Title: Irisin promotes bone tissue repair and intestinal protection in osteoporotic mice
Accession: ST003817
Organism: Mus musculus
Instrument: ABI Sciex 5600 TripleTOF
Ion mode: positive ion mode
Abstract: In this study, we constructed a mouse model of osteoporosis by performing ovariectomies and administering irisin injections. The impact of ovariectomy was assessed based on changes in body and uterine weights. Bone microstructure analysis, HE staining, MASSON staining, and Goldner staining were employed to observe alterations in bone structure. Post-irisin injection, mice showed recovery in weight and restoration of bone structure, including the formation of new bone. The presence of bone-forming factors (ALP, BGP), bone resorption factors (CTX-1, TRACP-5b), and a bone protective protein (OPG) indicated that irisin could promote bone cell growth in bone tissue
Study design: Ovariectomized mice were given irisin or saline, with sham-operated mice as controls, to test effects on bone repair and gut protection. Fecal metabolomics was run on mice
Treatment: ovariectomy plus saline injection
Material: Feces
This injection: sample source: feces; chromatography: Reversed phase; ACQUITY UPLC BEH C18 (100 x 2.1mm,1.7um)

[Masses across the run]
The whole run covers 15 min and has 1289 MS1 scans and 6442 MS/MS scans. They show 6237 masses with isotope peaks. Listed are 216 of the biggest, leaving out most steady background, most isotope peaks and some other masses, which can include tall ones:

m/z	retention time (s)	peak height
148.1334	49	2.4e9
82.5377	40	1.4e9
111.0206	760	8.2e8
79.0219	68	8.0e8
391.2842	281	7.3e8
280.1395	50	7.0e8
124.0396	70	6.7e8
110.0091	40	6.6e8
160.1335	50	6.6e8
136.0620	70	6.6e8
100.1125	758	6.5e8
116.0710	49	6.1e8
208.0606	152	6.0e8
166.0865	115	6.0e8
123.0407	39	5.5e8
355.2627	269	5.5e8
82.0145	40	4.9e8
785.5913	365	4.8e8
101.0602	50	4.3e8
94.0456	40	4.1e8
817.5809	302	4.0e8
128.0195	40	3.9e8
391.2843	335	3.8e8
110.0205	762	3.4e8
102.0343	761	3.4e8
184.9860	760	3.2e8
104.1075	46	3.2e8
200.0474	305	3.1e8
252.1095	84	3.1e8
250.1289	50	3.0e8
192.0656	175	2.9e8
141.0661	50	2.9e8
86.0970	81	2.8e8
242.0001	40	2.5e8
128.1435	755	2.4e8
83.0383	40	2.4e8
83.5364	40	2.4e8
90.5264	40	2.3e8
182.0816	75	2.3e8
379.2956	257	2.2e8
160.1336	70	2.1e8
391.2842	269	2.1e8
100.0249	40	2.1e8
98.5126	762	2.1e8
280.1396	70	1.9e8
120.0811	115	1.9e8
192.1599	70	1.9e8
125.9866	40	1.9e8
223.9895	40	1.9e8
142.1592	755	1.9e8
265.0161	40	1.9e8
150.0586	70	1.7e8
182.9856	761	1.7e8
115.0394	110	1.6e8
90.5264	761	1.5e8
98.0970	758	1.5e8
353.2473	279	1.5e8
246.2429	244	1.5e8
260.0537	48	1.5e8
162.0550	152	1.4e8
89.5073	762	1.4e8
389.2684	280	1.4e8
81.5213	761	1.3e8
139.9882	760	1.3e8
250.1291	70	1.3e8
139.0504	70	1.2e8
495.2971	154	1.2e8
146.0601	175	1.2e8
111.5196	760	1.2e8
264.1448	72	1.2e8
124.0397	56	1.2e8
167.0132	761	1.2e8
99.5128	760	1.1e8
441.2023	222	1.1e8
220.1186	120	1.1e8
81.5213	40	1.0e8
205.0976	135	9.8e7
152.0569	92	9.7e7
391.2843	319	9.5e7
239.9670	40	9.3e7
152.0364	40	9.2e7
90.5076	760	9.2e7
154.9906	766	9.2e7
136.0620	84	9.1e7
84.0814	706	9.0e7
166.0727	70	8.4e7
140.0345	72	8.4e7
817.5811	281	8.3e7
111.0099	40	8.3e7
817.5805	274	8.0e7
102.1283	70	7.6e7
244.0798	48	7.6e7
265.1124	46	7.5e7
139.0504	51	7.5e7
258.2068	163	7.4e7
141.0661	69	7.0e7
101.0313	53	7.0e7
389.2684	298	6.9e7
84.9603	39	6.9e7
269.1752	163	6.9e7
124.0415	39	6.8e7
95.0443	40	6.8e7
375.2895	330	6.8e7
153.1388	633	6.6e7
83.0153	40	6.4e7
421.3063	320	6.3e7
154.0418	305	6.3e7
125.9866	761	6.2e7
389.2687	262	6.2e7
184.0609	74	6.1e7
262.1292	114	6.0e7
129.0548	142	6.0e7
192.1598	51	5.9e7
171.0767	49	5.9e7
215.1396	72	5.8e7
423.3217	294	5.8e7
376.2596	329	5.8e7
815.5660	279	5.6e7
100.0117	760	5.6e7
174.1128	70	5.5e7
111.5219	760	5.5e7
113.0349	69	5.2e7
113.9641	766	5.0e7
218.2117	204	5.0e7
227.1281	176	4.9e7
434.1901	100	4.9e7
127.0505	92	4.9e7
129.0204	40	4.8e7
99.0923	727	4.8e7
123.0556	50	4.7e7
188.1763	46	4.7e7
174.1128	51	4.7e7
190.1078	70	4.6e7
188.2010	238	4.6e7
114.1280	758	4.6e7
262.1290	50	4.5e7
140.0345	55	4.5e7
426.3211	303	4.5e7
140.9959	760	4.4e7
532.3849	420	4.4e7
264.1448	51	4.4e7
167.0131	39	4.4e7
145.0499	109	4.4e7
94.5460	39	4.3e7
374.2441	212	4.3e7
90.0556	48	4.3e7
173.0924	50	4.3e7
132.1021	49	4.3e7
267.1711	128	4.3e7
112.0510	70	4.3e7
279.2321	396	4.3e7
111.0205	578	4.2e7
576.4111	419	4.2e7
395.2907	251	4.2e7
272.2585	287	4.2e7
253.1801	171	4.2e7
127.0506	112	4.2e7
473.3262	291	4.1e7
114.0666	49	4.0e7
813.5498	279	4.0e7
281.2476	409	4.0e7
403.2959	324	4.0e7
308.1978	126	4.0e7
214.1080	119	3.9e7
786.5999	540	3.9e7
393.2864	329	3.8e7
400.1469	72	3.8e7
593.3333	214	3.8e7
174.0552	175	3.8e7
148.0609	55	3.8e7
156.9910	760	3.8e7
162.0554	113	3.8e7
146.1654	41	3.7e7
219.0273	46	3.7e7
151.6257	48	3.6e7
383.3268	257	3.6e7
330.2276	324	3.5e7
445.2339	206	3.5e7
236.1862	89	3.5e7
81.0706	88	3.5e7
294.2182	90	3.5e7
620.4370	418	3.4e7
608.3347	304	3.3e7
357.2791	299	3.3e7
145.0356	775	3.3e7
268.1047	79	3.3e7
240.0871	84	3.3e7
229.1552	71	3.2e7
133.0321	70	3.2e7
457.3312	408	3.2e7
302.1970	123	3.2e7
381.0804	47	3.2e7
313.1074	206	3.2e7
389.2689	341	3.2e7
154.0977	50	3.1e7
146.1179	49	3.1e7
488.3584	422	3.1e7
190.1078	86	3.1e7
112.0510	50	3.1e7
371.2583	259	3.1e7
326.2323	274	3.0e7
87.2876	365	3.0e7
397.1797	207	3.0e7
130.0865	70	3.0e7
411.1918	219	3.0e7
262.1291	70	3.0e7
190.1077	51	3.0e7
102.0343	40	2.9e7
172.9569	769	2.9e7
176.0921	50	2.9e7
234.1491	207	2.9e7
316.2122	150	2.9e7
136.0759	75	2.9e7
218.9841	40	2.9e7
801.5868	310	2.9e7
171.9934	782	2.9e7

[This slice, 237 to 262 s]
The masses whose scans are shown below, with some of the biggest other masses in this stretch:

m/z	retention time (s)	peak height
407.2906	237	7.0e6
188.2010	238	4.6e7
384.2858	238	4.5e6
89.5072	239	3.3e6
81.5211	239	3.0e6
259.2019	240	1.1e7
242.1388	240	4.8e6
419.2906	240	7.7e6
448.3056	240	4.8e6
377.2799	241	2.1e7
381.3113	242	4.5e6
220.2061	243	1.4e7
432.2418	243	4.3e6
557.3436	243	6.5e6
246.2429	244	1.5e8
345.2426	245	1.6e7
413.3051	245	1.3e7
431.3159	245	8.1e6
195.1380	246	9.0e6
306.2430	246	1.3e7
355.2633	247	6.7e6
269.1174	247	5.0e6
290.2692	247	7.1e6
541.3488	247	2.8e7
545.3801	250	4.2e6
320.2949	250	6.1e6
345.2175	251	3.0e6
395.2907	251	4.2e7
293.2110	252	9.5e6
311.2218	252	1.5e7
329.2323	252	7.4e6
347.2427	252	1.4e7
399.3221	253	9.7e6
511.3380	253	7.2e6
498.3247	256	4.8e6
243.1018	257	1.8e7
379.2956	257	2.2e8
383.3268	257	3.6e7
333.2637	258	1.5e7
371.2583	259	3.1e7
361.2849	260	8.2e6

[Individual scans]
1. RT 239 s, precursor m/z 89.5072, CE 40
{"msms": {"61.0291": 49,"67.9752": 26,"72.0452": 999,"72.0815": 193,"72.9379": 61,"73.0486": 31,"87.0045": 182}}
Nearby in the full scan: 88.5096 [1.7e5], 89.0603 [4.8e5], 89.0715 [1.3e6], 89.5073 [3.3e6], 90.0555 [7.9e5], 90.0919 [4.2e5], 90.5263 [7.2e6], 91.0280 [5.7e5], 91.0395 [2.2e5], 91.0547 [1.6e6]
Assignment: No confident match or formula. The spectrum may be mixed.

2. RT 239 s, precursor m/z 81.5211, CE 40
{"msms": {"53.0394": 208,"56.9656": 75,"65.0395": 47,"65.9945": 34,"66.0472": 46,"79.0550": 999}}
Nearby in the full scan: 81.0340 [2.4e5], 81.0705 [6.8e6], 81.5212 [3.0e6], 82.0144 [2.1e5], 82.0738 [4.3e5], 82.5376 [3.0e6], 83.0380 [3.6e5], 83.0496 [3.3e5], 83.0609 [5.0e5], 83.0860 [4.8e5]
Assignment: No confident match or formula. The spectrum may be mixed.

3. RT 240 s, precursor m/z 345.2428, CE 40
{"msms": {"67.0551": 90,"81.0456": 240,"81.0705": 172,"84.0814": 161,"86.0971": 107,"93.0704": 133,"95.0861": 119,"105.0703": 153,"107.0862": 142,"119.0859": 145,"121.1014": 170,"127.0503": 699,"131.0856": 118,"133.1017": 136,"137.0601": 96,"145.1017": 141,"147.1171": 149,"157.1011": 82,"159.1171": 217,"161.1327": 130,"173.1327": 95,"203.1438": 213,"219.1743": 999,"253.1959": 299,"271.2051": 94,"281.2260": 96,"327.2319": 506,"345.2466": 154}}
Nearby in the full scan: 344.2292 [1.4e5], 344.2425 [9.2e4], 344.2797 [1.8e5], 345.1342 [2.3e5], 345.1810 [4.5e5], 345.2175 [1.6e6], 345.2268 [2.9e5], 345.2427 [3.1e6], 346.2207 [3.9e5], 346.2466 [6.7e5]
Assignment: Small ions: 173.1327 C13H17+, 161.1327 C12H17+, 159.1171 C12H15+, 157.1011 C12H13+, 147.1171 C11H15+, 145.1017 C11H13+, 133.1017 C10H13+, 131.0856 C10H11+, 127.0503 C5H7N2O2+, 121.1014 C9H13+, 119.0859 C9H11+, 107.0862 C8H11+, 105.0703 C8H9+, 95.0861 C7H11+, 93.0704 C7H9+, 86.0971 C5H12N+, 84.0814 C5H10N+, 81.0705 C6H9+, 81.0456 C4H5N2+, 67.0551 C5H7+. Commonly read as 84.0814 (lysine or pipecolate immonium), though other structures fit.

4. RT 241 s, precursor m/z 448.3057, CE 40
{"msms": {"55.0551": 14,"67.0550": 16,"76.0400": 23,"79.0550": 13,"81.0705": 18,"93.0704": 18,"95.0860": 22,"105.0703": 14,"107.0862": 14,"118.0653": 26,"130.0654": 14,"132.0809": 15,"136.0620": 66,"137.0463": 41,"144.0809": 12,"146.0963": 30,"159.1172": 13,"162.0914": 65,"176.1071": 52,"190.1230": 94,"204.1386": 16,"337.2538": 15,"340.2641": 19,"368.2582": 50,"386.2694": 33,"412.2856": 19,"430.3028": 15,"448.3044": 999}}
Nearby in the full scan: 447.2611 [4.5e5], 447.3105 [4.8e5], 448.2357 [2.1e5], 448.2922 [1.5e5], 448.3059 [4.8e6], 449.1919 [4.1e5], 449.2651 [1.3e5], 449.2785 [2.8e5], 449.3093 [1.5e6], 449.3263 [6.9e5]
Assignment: Losses from the precursor: 2 H2O to 412.2856. Small ions: 159.1172 C12H15+, 146.0963 C10H12N+, 144.0809 C10H10N+, 137.0463 C5H5N4O+, 132.0809 C9H10N+, 130.0654 C9H8N+, 118.0653 C8H8N+, 107.0862 C8H11+, 105.0703 C8H9+, 95.0860 C7H11+, 93.0704 C7H9+, 81.0705 C6H9+, 79.0550 C6H7+, 76.0400 C2H6NO2+, 67.0550 C5H7+, 55.0551 C4H7+. Commonly read as 130.0654 (indole methylene), though other structures fit.

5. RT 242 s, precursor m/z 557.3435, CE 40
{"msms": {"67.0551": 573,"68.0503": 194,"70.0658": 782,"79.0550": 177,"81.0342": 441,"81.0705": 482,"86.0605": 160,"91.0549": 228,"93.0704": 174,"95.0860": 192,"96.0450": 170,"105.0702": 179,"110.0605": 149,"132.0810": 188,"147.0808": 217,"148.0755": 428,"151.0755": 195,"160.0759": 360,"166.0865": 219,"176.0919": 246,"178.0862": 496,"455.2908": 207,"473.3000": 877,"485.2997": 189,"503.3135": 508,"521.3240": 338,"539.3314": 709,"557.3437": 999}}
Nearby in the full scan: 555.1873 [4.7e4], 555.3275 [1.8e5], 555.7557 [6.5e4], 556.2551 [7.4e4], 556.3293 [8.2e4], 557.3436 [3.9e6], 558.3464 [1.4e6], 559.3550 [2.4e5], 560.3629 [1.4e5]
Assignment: Likely formula C28H48N2O9 ([M+H]+, ion C28H49N2O9+).
Peak assignments:
  557.3437 precursor
  521.3240 C28H45N2O7+
  503.3135 C28H43N2O6+
  485.2997 C25H43NO8+•
  473.3000 C24H43NO8+•
  455.2908 C27H39N2O4+
  178.0862 C10H12NO2+
  176.0919 C7H14NO4+
  166.0865 C9H12NO2+
  160.0759 C10H10NO+
  151.0755 C9H11O2+
  148.0755 C9H10NO+
  147.0808 C10H11O+
  132.0810 C9H10N+
  110.0605 C6H8NO+
  105.0702 C8H9+
  96.0450 C5H6NO+
  95.0860 C7H11+
  93.0704 C7H9+
  91.0549 C7H7+
  86.0605 C4H8NO+
  81.0705 C6H9+
  81.0342 C5H5O+
  79.0550 C6H7+
  70.0658 C4H8N+
  68.0503 C4H6N+
  67.0551 C5H7+

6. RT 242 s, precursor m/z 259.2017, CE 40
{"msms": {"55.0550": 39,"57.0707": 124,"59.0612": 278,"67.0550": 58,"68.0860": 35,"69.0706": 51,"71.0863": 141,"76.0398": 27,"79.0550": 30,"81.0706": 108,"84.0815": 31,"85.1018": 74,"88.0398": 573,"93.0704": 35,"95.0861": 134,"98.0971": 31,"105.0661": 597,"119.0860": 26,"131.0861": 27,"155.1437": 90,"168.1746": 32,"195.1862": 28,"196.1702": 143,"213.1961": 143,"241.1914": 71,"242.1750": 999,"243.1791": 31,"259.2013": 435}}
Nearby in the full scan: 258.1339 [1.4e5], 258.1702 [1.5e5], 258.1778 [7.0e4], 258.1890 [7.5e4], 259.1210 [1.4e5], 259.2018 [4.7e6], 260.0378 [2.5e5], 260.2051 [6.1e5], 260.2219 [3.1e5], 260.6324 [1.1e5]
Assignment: Level 3: related to the [M+H]+ ion of Asn-C10:0, CCCCCCCCCC(=O)NC(CC(N)=O)C(=O)O, with -CO (-27.9949 Da). Ion C13H27N2O3+, neutral C13H26N2O3. The scaffold is a hypothesis.
Peak assignments:
  259.2013 precursor
  242.1750 C13H24NO3+
  155.1437 C10H19O+
  105.0661 C3H9N2O2+
  95.0861 C7H11+
  88.0398 C3H6NO2+
  85.1018 C6H13+
  81.0706 C6H9+
  71.0863 C5H11+
  69.0706 C5H9+
  67.0550 C5H7+
  59.0612 C2H7N2+
  57.0707 C4H9+

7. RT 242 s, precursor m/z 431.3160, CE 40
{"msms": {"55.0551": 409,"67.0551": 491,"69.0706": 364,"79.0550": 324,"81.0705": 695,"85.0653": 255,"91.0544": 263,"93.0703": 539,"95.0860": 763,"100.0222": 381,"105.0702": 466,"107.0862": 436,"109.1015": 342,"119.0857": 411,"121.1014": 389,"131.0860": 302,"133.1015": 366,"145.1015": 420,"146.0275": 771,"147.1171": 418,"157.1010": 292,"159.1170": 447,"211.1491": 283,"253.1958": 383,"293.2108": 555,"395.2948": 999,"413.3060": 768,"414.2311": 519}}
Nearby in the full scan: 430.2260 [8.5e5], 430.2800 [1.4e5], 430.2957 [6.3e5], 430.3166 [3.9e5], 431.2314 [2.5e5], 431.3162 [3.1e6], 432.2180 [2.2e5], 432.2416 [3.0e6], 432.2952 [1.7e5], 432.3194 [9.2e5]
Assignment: Ion formula C27H43O4+; adduct and structure open.
Peak assignments:
  413.3060 C27H41O3+
  395.2948 C27H39O2+
  293.2108 C18H29O3+
  253.1958 C19H25+
  211.1491 C16H19+
  159.1170 C12H15+
  157.1010 C12H13+
  147.1171 C11H15+
  145.1015 C11H13+
  133.1015 C10H13+
  131.0860 C10H11+
  121.1014 C9H13+
  119.0857 C9H11+
  109.1015 C8H13+
  107.0862 C8H11+
  105.0702 C8H9+
  95.0860 C7H11+
  93.0703 C7H9+
  91.0544 C7H7+
  85.0653 C5H9O+
  81.0705 C6H9+
  79.0550 C6H7+
  69.0706 C5H9+
  67.0551 C5H7+
  55.0551 C4H7+

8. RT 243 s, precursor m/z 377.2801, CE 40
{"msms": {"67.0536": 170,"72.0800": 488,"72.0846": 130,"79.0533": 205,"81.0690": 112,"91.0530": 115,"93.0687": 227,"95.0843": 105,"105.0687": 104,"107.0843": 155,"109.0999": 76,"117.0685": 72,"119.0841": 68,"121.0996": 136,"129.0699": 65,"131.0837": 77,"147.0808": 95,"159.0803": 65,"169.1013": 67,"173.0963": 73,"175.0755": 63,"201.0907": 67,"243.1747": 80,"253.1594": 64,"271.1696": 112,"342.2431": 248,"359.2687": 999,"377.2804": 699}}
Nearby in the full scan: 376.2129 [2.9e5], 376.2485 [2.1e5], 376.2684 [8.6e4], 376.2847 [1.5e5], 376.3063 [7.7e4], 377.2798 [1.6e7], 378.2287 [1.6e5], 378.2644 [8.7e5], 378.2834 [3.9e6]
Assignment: Ion formula C22H37N2O3+; adduct and structure open. A better scan would help confirm this.

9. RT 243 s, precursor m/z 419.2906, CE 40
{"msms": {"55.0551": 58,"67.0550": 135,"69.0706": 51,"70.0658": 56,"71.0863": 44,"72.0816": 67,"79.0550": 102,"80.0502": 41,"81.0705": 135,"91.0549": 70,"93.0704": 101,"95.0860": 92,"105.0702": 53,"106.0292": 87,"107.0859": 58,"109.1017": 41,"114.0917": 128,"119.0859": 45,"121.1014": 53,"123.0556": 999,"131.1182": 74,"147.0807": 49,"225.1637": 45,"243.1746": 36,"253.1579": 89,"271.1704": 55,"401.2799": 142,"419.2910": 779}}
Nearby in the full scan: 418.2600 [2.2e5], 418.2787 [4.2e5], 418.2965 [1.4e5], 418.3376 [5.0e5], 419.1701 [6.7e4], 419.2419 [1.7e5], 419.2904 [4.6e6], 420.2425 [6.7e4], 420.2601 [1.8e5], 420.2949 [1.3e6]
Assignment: The ion is best explained as C24H39N2O4+.
Peak assignments:
  419.2910 precursor
  401.2799 C24H37N2O3+
  271.1704 C18H23O2+
  225.1637 C17H21+
  147.0807 C10H11O+
  131.1182 C6H15N2O+
  123.0556 C6H7N2O+
  121.1014 C9H13+
  119.0859 C9H11+
  114.0917 C6H12NO+
  109.1017 C8H13+
  107.0859 C8H11+
  106.0292 C6H4NO+
  105.0702 C8H9+
  95.0860 C7H11+
  93.0704 C7H9+
  91.0549 C7H7+
  81.0705 C6H9+
  80.0502 C5H6N+
  79.0550 C6H7+
  72.0816 C4H10N+
  71.0863 C5H11+
  70.0658 C4H8N+
  69.0706 C5H9+
  67.0550 C5H7+
  55.0551 C4H7+

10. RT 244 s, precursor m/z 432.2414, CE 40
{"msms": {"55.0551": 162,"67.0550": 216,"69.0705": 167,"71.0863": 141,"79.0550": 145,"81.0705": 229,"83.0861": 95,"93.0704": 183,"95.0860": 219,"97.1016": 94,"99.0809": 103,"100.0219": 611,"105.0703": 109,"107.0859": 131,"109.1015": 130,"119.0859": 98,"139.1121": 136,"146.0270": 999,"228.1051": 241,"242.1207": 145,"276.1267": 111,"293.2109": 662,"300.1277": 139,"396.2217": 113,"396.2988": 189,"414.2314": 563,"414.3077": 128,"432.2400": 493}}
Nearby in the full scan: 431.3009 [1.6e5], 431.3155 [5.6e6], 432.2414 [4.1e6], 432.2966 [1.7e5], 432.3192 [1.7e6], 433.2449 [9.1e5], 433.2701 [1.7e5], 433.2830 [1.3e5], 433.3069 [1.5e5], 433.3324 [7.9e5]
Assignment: Candidate ion formulas, none certain: C21H38NO6S+, score 0.89. The first would be C21H37NO6S as [M+H]+. Assuming C21H38NO6S+: assigned product ions: 414.2314 C21H36NO5S+, 396.2217 C21H34NO4S+, 300.1277 C14H22NO4S+, 293.2109 C18H29O3+, 276.1267 C12H22NO4S+, 242.1207 C12H20NO2S+, 228.1051 C11H18NO2S+, 146.0270 C5H8NO2S+, 139.1121 C9H15O+, 119.0859 C9H11+, 109.1015 C8H13+, 107.0859 C8H11+, 105.0703 C8H9+, 100.0219 C4H6NS+, 99.0809 C6H11O+, 97.1016 C7H13+, 95.0860 C7H11+, 93.0704 C7H9+, 83.0861 C6H11+, 81.0705 C6H9+, 79.0550 C6H7+, 71.0863 C5H11+, 69.0705 C5H9+, 67.0550 C5H7+, 55.0551 C4H7+. Losses from the precursor: H2O to 414.2314, 2 H2O to 396.2217.

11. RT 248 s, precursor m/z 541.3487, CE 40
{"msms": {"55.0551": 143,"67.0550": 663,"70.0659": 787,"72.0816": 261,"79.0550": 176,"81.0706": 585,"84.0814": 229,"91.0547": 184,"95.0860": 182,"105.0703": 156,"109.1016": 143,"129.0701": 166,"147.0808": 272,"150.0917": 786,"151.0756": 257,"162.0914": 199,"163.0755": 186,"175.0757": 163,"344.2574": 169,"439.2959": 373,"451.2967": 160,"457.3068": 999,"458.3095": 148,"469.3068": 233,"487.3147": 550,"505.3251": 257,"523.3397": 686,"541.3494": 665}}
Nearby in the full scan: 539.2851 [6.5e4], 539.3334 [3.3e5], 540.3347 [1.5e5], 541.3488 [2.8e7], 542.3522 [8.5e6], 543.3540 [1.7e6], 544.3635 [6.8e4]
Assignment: Ion formula probably C28H49N2O8+.
Peak assignments:
  541.3494 precursor
  523.3397 C28H47N2O7+
  487.3147 C25H45NO8+•
  469.3068 C28H41N2O4+
  457.3068 C27H41N2O4+
  451.2967 C28H39N2O3+
  439.2959 C27H39N2O3+
  175.0757 C11H11O2+
  163.0755 C10H11O2+
  162.0914 C10H12NO+
  151.0756 C9H11O2+
  150.0917 C9H12NO+
  147.0808 C10H11O+
  129.0701 C10H9+
  109.1016 C8H13+
  105.0703 C8H9+
  95.0860 C7H11+
  91.0547 C7H7+
  84.0814 C5H10N+
  81.0706 C6H9+
  79.0550 C6H7+
  72.0816 C4H10N+
  70.0659 C4H8N+
  67.0550 C5H7+
  55.0551 C4H7+

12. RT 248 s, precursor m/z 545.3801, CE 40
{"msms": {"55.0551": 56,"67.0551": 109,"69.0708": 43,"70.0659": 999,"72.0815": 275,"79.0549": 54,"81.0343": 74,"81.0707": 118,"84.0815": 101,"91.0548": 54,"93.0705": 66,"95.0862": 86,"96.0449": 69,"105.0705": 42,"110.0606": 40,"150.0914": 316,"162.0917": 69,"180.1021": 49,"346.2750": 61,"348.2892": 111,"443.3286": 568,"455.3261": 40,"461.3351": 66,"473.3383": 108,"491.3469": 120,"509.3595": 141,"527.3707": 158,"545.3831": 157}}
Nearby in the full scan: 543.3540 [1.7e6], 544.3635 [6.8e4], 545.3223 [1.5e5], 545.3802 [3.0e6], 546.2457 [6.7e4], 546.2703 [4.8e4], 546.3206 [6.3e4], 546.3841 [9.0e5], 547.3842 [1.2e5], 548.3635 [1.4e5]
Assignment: Likely formula C28H52N2O8 ([M+H]+, ion C28H53N2O8+).
Peak assignments:
  545.3831 precursor
  527.3707 C28H51N2O7+
  509.3595 C28H49N2O6+
  473.3383 C28H45N2O4+
  443.3286 C27H43N2O3+
  180.1021 C10H14NO2+
  162.0917 C10H12NO+
  150.0914 C9H12NO+
  110.0606 C6H8NO+
  105.0705 C8H9+
  96.0449 C5H6NO+
  95.0862 C7H11+
  93.0705 C7H9+
  91.0548 C7H7+
  84.0815 C5H10N+
  81.0707 C6H9+
  81.0343 C5H5O+
  79.0549 C6H7+
  72.0815 C4H10N+
  70.0659 C4H8N+
  69.0708 C5H9+
  67.0551 C5H7+
  55.0551 C4H7+

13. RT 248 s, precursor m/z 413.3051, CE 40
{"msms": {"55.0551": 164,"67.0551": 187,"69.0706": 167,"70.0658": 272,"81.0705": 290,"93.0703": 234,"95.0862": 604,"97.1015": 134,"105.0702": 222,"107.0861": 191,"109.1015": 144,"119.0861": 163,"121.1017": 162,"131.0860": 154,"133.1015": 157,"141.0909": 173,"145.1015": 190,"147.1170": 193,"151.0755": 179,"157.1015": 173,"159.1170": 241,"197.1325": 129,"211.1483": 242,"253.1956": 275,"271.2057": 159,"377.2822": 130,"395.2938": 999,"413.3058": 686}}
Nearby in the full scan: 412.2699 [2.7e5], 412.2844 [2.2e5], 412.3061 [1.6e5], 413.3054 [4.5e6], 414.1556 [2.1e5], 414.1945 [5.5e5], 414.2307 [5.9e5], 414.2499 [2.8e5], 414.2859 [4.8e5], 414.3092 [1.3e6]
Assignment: Comes out with scan 7, whose fragments include this mass, so it may be a piece broken off in the ion source. Without that clue: Small ions: 159.1170 C12H15+, 157.1015 C12H13+, 147.1170 C11H15+, 145.1015 C11H13+, 133.1015 C10H13+, 131.0860 C10H11+, 121.1017 C9H13+, 119.0861 C9H11+, 109.1015 C8H13+, 107.0861 C8H11+, 105.0702 C8H9+, 97.1015 C7H13+, 95.0862 C7H11+, 93.0703 C7H9+, 81.0705 C6H9+, 70.0658 C4H8N+, 69.0706 C5H9+, 67.0551 C5H7+, 55.0551 C4H7+. Commonly read as 70.0658 (proline immonium), though other structures fit.

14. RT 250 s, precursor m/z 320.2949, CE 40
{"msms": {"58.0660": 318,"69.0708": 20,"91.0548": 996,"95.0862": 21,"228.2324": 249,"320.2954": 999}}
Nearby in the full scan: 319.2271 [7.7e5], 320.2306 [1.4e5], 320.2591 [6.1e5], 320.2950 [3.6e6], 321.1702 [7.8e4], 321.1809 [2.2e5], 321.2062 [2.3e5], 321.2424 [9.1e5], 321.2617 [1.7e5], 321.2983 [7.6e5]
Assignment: Likely formula C21H38NO ([M]+, ion C21H38NO+). Likely class: Benzene and substituted derivatives.
Peak assignments:
  320.2954 precursor
  228.2324 C14H30NO+
  91.0548 C7H7+
  58.0660 C3H8N+

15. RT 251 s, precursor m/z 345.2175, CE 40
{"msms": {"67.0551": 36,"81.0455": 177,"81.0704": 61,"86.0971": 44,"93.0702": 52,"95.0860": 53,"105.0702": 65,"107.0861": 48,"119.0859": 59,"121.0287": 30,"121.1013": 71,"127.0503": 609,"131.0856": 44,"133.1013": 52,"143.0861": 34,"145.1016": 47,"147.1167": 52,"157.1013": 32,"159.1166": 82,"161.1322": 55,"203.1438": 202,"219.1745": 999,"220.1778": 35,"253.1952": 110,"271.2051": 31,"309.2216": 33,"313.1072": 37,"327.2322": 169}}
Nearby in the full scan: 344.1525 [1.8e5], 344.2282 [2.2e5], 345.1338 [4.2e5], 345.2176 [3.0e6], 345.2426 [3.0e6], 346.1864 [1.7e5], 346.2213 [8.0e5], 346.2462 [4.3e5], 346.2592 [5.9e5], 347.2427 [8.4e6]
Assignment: Candidate ion formulas, none certain: C20H29N2O3+, score 0.69. The first would be C20H28N2O3 as [M+H]+. Assuming C20H29N2O3+: fragment formulas: 253.1952 C19H25+, 219.1745 C15H23O+, 203.1438 C14H19O+, 161.1322 C12H17+, 159.1166 C12H15+, 147.1167 C11H15+, 145.1016 C11H13+, 133.1013 C10H13+, 131.0856 C10H11+, 127.0503 C5H7N2O2+, 121.1013 C9H13+, 119.0859 C9H11+, 107.0861 C8H11+, 105.0702 C8H9+, 95.0860 C7H11+, 93.0702 C7H9+, 86.0971 C5H12N+, 81.0704 C6H9+, 81.0455 C4H5N2+. The spectrum may be mixed.

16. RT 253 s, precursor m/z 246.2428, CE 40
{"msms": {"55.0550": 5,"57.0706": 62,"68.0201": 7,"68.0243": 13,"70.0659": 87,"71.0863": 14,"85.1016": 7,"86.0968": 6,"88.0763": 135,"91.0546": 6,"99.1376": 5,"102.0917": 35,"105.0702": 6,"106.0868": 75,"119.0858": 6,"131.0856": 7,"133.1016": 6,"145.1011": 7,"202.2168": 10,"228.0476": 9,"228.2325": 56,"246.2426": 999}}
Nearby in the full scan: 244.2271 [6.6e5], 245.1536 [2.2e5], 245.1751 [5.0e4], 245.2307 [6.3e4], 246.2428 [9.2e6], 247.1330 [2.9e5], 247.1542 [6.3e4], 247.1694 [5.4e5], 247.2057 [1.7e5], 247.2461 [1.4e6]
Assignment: Ion formula C14H32NO2+; adduct and structure open.
Peak assignments:
  246.2426 precursor
  228.2325 C14H30NO+
  202.2168 C12H28NO+
  85.1016 C6H13+
  71.0863 C5H11+
  57.0706 C4H9+

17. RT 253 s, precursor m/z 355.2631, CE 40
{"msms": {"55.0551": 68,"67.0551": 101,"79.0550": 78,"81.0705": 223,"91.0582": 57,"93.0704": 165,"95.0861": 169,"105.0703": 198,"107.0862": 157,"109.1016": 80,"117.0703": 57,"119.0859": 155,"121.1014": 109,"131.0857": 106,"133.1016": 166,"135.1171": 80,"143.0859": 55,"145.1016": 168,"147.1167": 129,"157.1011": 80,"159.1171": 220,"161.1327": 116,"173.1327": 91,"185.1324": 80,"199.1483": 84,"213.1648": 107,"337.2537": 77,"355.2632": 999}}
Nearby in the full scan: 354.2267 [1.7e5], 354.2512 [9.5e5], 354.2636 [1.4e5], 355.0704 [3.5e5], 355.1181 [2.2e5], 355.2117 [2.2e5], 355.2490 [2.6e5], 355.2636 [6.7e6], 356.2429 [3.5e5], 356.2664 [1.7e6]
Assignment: Ion formula C24H35O2+; adduct and structure open.
Peak assignments:
  355.2632 precursor
  337.2537 C24H33O+
  213.1648 C16H21+
  199.1483 C15H19+
  185.1324 C14H17+
  173.1327 C13H17+
  161.1327 C12H17+
  159.1171 C12H15+
  157.1011 C12H13+
  147.1167 C11H15+
  145.1016 C11H13+
  143.0859 C11H11+
  135.1171 C10H15+
  133.1016 C10H13+
  131.0857 C10H11+
  121.1014 C9H13+
  119.0859 C9H11+
  117.0703 C9H9+
  109.1016 C8H13+
  107.0862 C8H11+
  105.0703 C8H9+
  95.0861 C7H11+
  93.0704 C7H9+
  81.0705 C6H9+
  79.0550 C6H7+
  67.0551 C5H7+
  55.0551 C4H7+

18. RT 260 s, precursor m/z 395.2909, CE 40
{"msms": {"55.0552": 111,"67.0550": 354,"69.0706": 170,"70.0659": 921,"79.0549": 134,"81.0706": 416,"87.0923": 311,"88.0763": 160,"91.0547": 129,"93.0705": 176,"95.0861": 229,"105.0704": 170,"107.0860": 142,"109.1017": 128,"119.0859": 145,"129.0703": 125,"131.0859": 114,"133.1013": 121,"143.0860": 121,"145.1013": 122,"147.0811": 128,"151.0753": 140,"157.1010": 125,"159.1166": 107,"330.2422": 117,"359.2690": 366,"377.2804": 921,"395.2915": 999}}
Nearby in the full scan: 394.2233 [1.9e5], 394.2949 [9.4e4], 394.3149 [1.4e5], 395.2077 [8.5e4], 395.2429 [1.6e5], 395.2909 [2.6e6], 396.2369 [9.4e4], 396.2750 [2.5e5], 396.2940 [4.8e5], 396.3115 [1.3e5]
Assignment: Ion formula C22H39N2O4+; adduct and structure open.
Peak assignments:
  395.2915 precursor
  377.2804 C22H37N2O3+
  359.2690 C22H35N2O2+
  159.1166 C12H15+
  157.1010 C12H13+
  151.0753 C9H11O2+
  147.0811 C10H11O+
  145.1013 C11H13+
  143.0860 C11H11+
  133.1013 C10H13+
  131.0859 C10H11+
  129.0703 C10H9+
  119.0859 C9H11+
  109.1017 C8H13+
  107.0860 C8H11+
  105.0704 C8H9+
  95.0861 C7H11+
  93.0705 C7H9+
  91.0547 C7H7+
  88.0763 C4H10NO+
  87.0923 C4H11N2+
  81.0706 C6H9+
  79.0549 C6H7+
  70.0659 C4H8N+
  69.0706 C5H9+
  67.0550 C5H7+
  55.0552 C4H7+

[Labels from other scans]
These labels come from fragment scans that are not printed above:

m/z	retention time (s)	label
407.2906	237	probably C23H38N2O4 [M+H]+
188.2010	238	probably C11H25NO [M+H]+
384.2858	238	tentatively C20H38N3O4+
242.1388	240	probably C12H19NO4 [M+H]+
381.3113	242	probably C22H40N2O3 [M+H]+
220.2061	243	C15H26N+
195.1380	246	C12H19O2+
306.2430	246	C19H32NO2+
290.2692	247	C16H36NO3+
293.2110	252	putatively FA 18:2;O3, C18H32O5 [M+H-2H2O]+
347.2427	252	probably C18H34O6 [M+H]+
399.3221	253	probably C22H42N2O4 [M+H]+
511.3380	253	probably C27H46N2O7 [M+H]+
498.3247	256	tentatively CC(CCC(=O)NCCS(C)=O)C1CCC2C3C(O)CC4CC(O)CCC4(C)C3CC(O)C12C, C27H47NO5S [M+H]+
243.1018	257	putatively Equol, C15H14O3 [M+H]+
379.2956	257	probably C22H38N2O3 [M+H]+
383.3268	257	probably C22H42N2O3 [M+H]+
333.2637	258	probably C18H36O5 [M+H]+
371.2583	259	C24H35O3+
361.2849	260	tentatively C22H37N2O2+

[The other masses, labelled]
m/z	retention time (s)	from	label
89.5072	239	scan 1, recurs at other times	unassigned (perhaps background, or a peak's tail)
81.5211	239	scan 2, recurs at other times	unassigned (perhaps background, or a peak's tail)
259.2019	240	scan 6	probably C13H26N2O3 [M+H]+
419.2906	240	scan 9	C24H39N2O4+
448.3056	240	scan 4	unassigned
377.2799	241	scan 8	probably C22H37N2O3+
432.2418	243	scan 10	unassigned
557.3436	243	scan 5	probably C28H48N2O9 [M+H]+
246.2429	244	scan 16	C14H32NO2+
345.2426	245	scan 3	unassigned
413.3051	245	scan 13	unassigned
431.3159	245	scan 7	C27H43O4+
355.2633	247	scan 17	C24H35O2+
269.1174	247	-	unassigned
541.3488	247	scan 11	tentatively C28H49N2O8+
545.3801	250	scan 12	probably C28H52N2O8 [M+H]+
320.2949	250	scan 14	probably C21H38NO [M]+
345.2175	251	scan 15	unassigned
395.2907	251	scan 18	C22H39N2O4+
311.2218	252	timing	probably [M+H-H2O]+ of the molecule that gives 293.2110 (putatively FA 18:2;O3)
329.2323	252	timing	probably [M+H]+ of the molecule that gives 293.2110 (putatively FA 18:2;O3)

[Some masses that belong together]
- At 252 s, 3 masses probably come from one molecule, putatively FA 18:2;O3 (C18H32O5): 293.2110 [M+H-2H2O]+, 329.2323 [M+H]+ and 311.2218 [M+H-H2O]+.